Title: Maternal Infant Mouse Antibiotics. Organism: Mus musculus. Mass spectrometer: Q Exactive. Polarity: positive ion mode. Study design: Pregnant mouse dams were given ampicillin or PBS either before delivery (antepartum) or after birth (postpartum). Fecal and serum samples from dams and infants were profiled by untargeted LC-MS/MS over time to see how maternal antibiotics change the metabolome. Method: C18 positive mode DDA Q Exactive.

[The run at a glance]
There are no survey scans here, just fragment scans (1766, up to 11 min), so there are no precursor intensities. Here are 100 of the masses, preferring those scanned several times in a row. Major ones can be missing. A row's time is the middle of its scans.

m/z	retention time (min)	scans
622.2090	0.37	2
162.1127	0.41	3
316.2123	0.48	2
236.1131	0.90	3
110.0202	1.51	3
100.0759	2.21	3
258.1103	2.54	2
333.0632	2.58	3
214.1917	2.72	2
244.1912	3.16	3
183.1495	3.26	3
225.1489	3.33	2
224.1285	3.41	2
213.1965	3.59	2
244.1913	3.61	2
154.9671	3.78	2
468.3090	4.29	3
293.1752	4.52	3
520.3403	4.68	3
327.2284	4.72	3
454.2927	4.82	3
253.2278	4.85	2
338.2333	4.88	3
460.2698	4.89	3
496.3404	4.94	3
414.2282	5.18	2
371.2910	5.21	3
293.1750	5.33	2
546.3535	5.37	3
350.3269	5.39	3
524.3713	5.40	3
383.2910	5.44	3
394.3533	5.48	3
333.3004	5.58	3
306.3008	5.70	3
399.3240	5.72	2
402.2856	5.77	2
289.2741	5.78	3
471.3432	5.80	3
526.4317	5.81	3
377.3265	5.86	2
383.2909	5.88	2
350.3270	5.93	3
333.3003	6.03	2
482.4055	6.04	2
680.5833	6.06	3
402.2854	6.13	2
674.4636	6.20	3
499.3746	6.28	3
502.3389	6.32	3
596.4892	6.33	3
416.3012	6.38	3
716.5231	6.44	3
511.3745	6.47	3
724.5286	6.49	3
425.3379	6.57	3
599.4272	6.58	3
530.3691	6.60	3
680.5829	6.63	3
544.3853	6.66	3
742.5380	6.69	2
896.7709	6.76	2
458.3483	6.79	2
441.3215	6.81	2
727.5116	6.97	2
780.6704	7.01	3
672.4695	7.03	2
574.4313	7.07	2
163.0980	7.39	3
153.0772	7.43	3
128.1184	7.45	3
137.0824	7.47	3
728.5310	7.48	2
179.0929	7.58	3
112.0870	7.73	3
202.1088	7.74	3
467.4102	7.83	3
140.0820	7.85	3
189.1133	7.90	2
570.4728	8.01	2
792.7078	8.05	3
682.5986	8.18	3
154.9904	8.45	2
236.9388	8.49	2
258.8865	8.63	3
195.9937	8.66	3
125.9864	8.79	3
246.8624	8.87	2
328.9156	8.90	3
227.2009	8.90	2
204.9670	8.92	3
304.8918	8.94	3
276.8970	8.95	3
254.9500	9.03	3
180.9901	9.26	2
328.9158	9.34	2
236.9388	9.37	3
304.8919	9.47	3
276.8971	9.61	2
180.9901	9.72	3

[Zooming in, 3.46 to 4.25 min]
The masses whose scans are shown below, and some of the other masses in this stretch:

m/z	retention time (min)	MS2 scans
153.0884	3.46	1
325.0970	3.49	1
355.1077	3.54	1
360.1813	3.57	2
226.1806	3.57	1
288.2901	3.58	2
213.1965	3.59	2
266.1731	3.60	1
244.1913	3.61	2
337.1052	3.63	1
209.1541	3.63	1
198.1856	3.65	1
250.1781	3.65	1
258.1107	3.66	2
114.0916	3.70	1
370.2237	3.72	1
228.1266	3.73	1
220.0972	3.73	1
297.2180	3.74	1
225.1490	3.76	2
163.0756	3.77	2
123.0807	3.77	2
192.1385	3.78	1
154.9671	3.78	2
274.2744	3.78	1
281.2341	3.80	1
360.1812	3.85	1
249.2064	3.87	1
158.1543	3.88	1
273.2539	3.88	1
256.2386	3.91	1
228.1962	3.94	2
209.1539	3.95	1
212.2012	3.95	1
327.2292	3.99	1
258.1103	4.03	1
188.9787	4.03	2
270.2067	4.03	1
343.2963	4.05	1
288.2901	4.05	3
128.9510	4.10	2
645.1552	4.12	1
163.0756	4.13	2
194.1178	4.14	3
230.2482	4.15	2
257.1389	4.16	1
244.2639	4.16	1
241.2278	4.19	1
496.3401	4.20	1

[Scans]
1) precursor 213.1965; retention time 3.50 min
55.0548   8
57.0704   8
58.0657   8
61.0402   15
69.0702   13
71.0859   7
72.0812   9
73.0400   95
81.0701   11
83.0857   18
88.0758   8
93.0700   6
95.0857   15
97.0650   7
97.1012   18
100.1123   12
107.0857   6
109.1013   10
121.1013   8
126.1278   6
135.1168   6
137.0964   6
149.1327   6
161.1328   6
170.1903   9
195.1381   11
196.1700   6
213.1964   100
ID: Ion C12H25N2O+, likely [M+H]+ of C12H24N2O; structure open. (p = 0.83).
Fragment ions:
- m/z 55.0548 C4H7+
- m/z 57.0704 C4H9+
- m/z 58.0657 C3H8N+
- m/z 69.0702 C5H9+
- m/z 71.0859 C5H11+
- m/z 72.0812 C4H10N+
- m/z 73.0400 C2H5N2O+
- m/z 81.0701 C6H9+
- m/z 83.0857 C6H11+
- m/z 88.0758 C4H10NO+
- m/z 93.0700 C7H9+
- m/z 95.0857 C7H11+
- m/z 97.0650 C6H9O+
- m/z 97.1012 C7H13+
- m/z 100.1123 C6H14N+
- m/z 107.0857 C8H11+
- m/z 109.1013 C8H13+
- m/z 121.1013 C9H13+
- m/z 126.1278 C8H16N+ loss of C4H9NO
- m/z 135.1168 C10H15+
- m/z 149.1327 C11H17+
- m/z 170.1903 C11H24N+ loss of HNCO
- m/z 196.1700 C12H22NO+ loss of NH3
- m/z 213.1964 precursor

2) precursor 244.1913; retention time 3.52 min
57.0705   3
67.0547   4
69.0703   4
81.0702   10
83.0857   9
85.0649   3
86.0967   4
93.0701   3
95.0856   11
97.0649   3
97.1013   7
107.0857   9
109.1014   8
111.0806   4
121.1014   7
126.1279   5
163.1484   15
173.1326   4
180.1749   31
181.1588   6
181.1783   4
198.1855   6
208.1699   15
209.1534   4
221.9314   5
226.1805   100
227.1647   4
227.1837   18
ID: Ion C13H26NO3+, likely [M+H]+ of C13H25NO3; structure open. (p = 0.96). Likely class: Fatty Acyls.
Chance of each structure for C13H25NO3 [M+H]+:
- 13-amino-13-oxotridecanoic acid, NC(=O)CCCCCCCCCCCC(=O)O (in silico) (0.21)
- something else (0.79)
Fragment ions:
- m/z 81.0702 C6H9+
- m/z 83.0857 C6H11+
- m/z 95.0856 C7H11+
- m/z 97.1013 C7H13+
- m/z 107.0857 C8H11+
- m/z 109.1014 C8H13+
- m/z 121.1014 C9H13+
- m/z 126.1279 C8H16N+
- m/z 163.1484 C12H19+
- m/z 173.1326 C13H17+
- m/z 180.1749 C12H22N+ loss of CH2O2 + H2O
- m/z 181.1588 C12H21O+ loss of CH5NO2
- m/z 198.1855 C12H24NO+ loss of CH2O2
- m/z 208.1699 C13H22NO+ loss of 2 H2O
- m/z 226.1805 C13H24NO2+ loss of H2O

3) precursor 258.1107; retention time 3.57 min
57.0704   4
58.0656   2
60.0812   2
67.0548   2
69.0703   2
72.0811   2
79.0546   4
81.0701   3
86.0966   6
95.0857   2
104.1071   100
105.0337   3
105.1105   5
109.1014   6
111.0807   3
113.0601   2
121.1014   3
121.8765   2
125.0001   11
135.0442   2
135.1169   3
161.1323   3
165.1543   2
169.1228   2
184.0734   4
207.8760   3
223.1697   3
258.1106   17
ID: Composition C8H21NO6P+; not identified further. (p = 0.99). Likely class: Glycerophospholipids.
Fragment ions:
- m/z 57.0704 C4H9+
- m/z 86.0966 C5H12N+
- m/z 104.1071 C5H14NO+
- m/z 109.1014 C8H13+
- m/z 125.0001 C2H6O4P+
- m/z 184.0734 C5H15NO4P+ loss of C3H6O2
- m/z 258.1106 precursor

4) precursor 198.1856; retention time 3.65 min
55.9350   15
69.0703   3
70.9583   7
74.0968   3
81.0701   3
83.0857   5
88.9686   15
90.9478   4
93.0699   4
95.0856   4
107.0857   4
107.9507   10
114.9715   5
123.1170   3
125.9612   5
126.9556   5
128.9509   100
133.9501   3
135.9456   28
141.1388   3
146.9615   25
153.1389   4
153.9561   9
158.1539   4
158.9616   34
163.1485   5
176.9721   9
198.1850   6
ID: Reads as inorganic or metal-containing ion. (p = 0.80)

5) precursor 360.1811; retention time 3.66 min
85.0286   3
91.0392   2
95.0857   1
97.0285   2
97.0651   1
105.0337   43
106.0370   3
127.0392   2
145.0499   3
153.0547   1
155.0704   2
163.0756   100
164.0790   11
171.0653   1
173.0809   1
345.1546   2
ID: Composition C20H26NO5+; not identified further. (p = 0.92). Likely class: Benzene and substituted derivatives.
Fragment ions:
- m/z 105.0337 C7H5O+
- m/z 163.0756 C10H11O2+

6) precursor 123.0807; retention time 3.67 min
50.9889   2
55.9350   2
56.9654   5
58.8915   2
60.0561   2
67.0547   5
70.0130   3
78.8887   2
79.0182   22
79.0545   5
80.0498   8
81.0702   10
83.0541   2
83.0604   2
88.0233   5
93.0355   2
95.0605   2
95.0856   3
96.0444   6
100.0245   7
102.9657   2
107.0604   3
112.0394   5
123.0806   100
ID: Ion C8H11O+, likely [M+H]+ of C8H10O; structure open. (p = 0.91).
Fragment ions:
- m/z 67.0547 C5H7+ loss of C3H4O
- m/z 79.0182 C5H3O+ loss of C3H8
- m/z 79.0545 C6H7+ loss of C2H4O
- m/z 81.0702 C6H9+ loss of C2H2O
- m/z 95.0856 C7H11+ loss of CO
- m/z 123.0806 precursor

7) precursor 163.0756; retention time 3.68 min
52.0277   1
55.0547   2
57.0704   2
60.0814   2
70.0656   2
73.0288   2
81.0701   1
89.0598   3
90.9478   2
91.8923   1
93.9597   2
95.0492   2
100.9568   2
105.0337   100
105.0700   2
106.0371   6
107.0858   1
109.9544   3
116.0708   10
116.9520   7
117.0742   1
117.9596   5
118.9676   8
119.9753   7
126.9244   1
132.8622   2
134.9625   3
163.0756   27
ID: Composition C10H11O2+; not identified further. (p = 0.97).
Chance of each structure for C10H10O2 [M+H]+:
- Benzoylacetone, CC(=O)CC(=O)c1ccccc1 (0.17)
- Allyl benzoate, C=CCOC(=O)c1ccccc1 (0.17)
- something else (0.66)
Fragment ions:
- m/z 105.0337 C7H5O+ loss of C3H6O
- m/z 163.0756 precursor

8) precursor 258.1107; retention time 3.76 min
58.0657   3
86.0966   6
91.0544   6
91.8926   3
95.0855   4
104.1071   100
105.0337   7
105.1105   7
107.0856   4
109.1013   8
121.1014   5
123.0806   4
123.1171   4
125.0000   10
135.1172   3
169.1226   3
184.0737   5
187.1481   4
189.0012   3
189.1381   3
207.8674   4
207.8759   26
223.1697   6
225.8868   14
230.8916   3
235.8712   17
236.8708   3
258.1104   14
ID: Composition C8H21NO6P+; not identified further. (p = 0.99).
Fragment ions:
- m/z 86.0966 C5H12N+
- m/z 91.0544 C7H7+
- m/z 95.0855 C7H11+
- m/z 104.1071 C5H14NO+
- m/z 105.0337 C7H5O+
- m/z 109.1013 C8H13+
- m/z 123.0806 C8H11O+
- m/z 125.0000 C2H6O4P+
- m/z 184.0737 C5H15NO4P+ loss of C3H6O2
- m/z 258.1104 precursor

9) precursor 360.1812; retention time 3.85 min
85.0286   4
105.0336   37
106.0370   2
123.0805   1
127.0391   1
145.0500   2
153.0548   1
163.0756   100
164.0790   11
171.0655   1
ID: Composition C20H26NO5+; not identified further. (p = 0.92). Likely class: Benzene and substituted derivatives.
Fragment ions:
- m/z 105.0336 C7H5O+
- m/z 163.0756 C10H11O2+

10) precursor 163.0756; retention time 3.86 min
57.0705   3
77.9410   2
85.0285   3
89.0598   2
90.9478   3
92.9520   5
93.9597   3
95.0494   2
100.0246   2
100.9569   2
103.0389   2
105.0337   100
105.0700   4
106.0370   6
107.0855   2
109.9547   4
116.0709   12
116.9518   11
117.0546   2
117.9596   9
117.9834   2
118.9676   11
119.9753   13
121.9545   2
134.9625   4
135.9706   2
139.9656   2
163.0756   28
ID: Composition C10H11O2+; not identified further. Possibly formed in the source. (p = 0.97).
Fragment ions:
- m/z 105.0337 C7H5O+ loss of C3H6O
- m/z 163.0756 precursor

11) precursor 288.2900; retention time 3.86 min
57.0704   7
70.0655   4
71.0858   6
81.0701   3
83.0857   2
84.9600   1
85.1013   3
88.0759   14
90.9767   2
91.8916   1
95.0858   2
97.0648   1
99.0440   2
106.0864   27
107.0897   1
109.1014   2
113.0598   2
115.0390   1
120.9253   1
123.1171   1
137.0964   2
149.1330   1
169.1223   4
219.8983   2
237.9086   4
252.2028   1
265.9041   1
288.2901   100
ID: Composition C17H38NO2+; not identified further. (p = 1.00).
Fragment ions:
- m/z 57.0704 C4H9+
- m/z 71.0858 C5H11+
- m/z 81.0701 C6H9+
- m/z 83.0857 C6H11+
- m/z 85.1013 C6H13+
- m/z 95.0858 C7H11+
- m/z 97.0648 C6H9O+
- m/z 109.1014 C8H13+
- m/z 123.1171 C9H15+
- m/z 149.1330 C11H17+
- m/z 288.2901 precursor

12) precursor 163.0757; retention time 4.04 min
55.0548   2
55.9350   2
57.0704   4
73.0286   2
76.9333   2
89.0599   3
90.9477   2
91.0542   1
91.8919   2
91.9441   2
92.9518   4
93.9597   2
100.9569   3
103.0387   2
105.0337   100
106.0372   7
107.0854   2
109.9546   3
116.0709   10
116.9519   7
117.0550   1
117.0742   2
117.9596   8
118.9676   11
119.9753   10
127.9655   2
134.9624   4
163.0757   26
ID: Composition C10H11O2+; not identified further. Possibly formed in the source. (p = 0.97).
Fragment ions:
- m/z 105.0337 C7H5O+ loss of C3H6O
- m/z 163.0757 precursor

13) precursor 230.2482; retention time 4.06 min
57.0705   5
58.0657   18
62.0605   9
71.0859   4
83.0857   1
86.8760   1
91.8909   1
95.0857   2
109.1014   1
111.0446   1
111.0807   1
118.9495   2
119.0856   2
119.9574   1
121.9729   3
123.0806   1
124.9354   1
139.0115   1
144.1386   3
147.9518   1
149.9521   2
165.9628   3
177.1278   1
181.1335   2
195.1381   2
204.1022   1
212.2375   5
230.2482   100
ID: Ion C14H32NO+, likely [M+H]+ of C14H31NO; structure open. (p = 0.78).
Fragment ions:
- m/z 57.0705 C4H9+
- m/z 58.0657 C3H8N+
- m/z 62.0605 C2H8NO+
- m/z 71.0859 C5H11+
- m/z 83.0857 C6H11+
- m/z 95.0857 C7H11+
- m/z 109.1014 C8H13+
- m/z 144.1386 C8H18NO+ loss of C6H14
- m/z 212.2375 C14H30N+ loss of H2O
- m/z 230.2482 precursor

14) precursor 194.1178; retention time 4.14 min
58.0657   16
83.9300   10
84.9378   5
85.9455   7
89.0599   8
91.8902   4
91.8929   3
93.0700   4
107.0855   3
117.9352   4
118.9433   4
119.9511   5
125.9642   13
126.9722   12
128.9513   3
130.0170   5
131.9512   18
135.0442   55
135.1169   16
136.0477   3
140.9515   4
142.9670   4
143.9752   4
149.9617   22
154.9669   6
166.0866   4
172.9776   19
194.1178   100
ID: Tentative composition C11H16NO2+. A better scan would help confirm this.

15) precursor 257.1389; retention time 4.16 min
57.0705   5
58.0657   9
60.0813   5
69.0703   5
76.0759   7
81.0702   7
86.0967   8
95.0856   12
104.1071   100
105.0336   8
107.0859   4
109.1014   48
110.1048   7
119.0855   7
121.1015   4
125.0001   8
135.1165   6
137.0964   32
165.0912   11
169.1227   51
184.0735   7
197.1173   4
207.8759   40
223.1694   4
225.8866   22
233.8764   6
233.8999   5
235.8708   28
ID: Ion C13H21O5+, likely [M+H]+ of C13H20O5; structure open. Much of the strong signal is not assigned to this ion.

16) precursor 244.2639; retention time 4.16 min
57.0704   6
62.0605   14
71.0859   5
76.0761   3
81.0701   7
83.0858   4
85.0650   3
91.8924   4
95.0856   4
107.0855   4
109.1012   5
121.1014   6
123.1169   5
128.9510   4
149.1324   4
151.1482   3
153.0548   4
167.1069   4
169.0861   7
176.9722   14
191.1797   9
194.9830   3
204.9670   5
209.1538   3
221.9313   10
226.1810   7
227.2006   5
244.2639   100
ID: Tentative composition C15H34NO+.

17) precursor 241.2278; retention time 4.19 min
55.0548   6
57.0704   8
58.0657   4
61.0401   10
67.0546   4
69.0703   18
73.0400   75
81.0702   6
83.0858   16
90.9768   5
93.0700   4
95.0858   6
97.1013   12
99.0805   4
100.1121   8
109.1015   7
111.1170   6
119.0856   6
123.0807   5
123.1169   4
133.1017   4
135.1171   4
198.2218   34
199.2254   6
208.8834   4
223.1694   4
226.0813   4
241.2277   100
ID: Ion C14H29N2O+, likely [M+H]+ of C14H28N2O; structure open. (p = 0.85).
Chance of each structure for C14H28N2O [M+H]+:
- 5,5-dipentyl-1,3-diazinan-2-one, CCCCCC1(CCCCC)CNC(=O)NC1 (0.08)
- 4-undecylimidazolidin-2-one, CCCCCCCCCCCC1CNC(=O)N1 (0.08)
- something else (0.84)
Fragment ions:
- m/z 55.0548 C4H7+
- m/z 57.0704 C4H9+
- m/z 58.0657 C3H8N+
- m/z 67.0546 C5H7+
- m/z 69.0703 C5H9+
- m/z 73.0400 C2H5N2O+
- m/z 81.0702 C6H9+
- m/z 83.0858 C6H11+
- m/z 93.0700 C7H9+
- m/z 95.0858 C7H11+
- m/z 97.1013 C7H13+
- m/z 99.0805 C6H11O+
- m/z 100.1121 C6H14N+
- m/z 109.1015 C8H13+
- m/z 111.1170 C8H15+
- m/z 119.0856 C9H11+
- m/z 123.0807 C8H11O+
- m/z 123.1169 C9H15+
- m/z 198.2218 C13H28N+ loss of HNCO
- m/z 241.2277 precursor

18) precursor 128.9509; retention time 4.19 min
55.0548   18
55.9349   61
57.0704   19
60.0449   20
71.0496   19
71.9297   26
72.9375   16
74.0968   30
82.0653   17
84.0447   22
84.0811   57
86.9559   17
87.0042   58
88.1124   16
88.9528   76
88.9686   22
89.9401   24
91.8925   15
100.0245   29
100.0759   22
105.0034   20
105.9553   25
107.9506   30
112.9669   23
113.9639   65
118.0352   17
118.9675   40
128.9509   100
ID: Unassigned.

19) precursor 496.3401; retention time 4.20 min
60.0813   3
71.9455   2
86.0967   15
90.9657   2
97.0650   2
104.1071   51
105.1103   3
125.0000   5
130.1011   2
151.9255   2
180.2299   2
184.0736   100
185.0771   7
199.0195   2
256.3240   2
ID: LPC 16:0, C24H50NO7P, [M+H]+; lysophosphatidylcholine by its class-specific fragments.
Fragment ions:
- m/z 86.0967 C5H12N+
- m/z 104.1071 C5H14NO+
- m/z 125.0000 C2H6O4P+
- m/z 184.0736 C5H15NO4P+

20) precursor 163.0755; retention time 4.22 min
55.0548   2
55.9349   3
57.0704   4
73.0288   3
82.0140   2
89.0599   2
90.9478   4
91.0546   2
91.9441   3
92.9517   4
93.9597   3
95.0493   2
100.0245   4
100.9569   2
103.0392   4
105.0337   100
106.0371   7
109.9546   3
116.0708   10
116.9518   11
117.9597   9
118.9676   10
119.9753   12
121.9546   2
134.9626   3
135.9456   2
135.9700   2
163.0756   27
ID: Composition C10H11O2+; not identified further. Possibly formed in the source. (p = 0.97).
Fragment ions:
- m/z 105.0337 C7H5O+ loss of C3H6O
- m/z 163.0756 precursor

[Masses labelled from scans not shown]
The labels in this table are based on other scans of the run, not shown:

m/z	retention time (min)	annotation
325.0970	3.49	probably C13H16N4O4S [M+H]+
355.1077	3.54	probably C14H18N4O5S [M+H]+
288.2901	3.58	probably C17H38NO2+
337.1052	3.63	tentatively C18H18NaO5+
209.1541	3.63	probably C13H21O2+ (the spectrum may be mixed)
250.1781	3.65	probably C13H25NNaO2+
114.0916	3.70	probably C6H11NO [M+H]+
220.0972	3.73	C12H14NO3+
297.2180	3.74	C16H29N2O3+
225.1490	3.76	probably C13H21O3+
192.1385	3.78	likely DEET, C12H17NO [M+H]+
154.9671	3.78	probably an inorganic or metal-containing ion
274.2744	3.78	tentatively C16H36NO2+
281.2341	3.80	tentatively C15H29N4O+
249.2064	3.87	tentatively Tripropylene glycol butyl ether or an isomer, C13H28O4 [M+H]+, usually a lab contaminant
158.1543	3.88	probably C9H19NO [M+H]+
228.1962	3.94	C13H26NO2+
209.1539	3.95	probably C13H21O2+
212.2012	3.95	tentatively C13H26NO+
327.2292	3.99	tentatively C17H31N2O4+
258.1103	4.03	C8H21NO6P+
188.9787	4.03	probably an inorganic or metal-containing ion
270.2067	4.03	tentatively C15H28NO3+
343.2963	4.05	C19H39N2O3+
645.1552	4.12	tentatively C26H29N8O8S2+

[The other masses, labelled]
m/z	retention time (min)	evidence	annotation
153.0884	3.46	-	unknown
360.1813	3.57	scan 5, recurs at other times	C20H26NO5+ (perhaps background, or a peak's tail)
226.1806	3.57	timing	probably [M+H-H2O]+ of the molecule that gives 244.1913 (C13H25NO3)
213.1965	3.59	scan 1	probably C12H24N2O [M+H]+
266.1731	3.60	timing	probably [M+Na]+ of the molecule that gives 244.1913 (C13H25NO3)
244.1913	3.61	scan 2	probably C13H25NO3 [M+H]+
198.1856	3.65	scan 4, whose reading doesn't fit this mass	unknown
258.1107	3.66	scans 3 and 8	C8H21NO6P+
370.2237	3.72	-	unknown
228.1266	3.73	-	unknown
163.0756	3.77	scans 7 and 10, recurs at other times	C10H11O2+ (perhaps background, or a peak's tail)
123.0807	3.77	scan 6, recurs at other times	probably C8H10O [M+H]+ (perhaps background, or a peak's tail)
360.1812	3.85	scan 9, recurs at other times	C20H26NO5+ (perhaps background, or a peak's tail)
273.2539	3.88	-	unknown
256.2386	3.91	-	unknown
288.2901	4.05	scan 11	C17H38NO2+
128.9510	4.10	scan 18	unknown
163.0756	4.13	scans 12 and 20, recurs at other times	C10H11O2+ (perhaps background, or a peak's tail)
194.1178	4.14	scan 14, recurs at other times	tentatively C11H16NO2+ (perhaps background, or a peak's tail)
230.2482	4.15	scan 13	probably C14H31NO [M+H]+
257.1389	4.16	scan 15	probably C13H20O5 [M+H]+ (the spectrum may be mixed)
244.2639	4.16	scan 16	tentatively C15H34NO+
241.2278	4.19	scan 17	probably C14H28N2O [M+H]+
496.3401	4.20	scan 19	LPC 16:0, C24H50NO7P [M+H]+

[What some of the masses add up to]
- At 3.61 min, 3 masses probably come from one molecule, C13H25NO3: 244.1913 [M+H]+, 266.1731 [M+Na]+ and 226.1806 [M+H-H2O]+.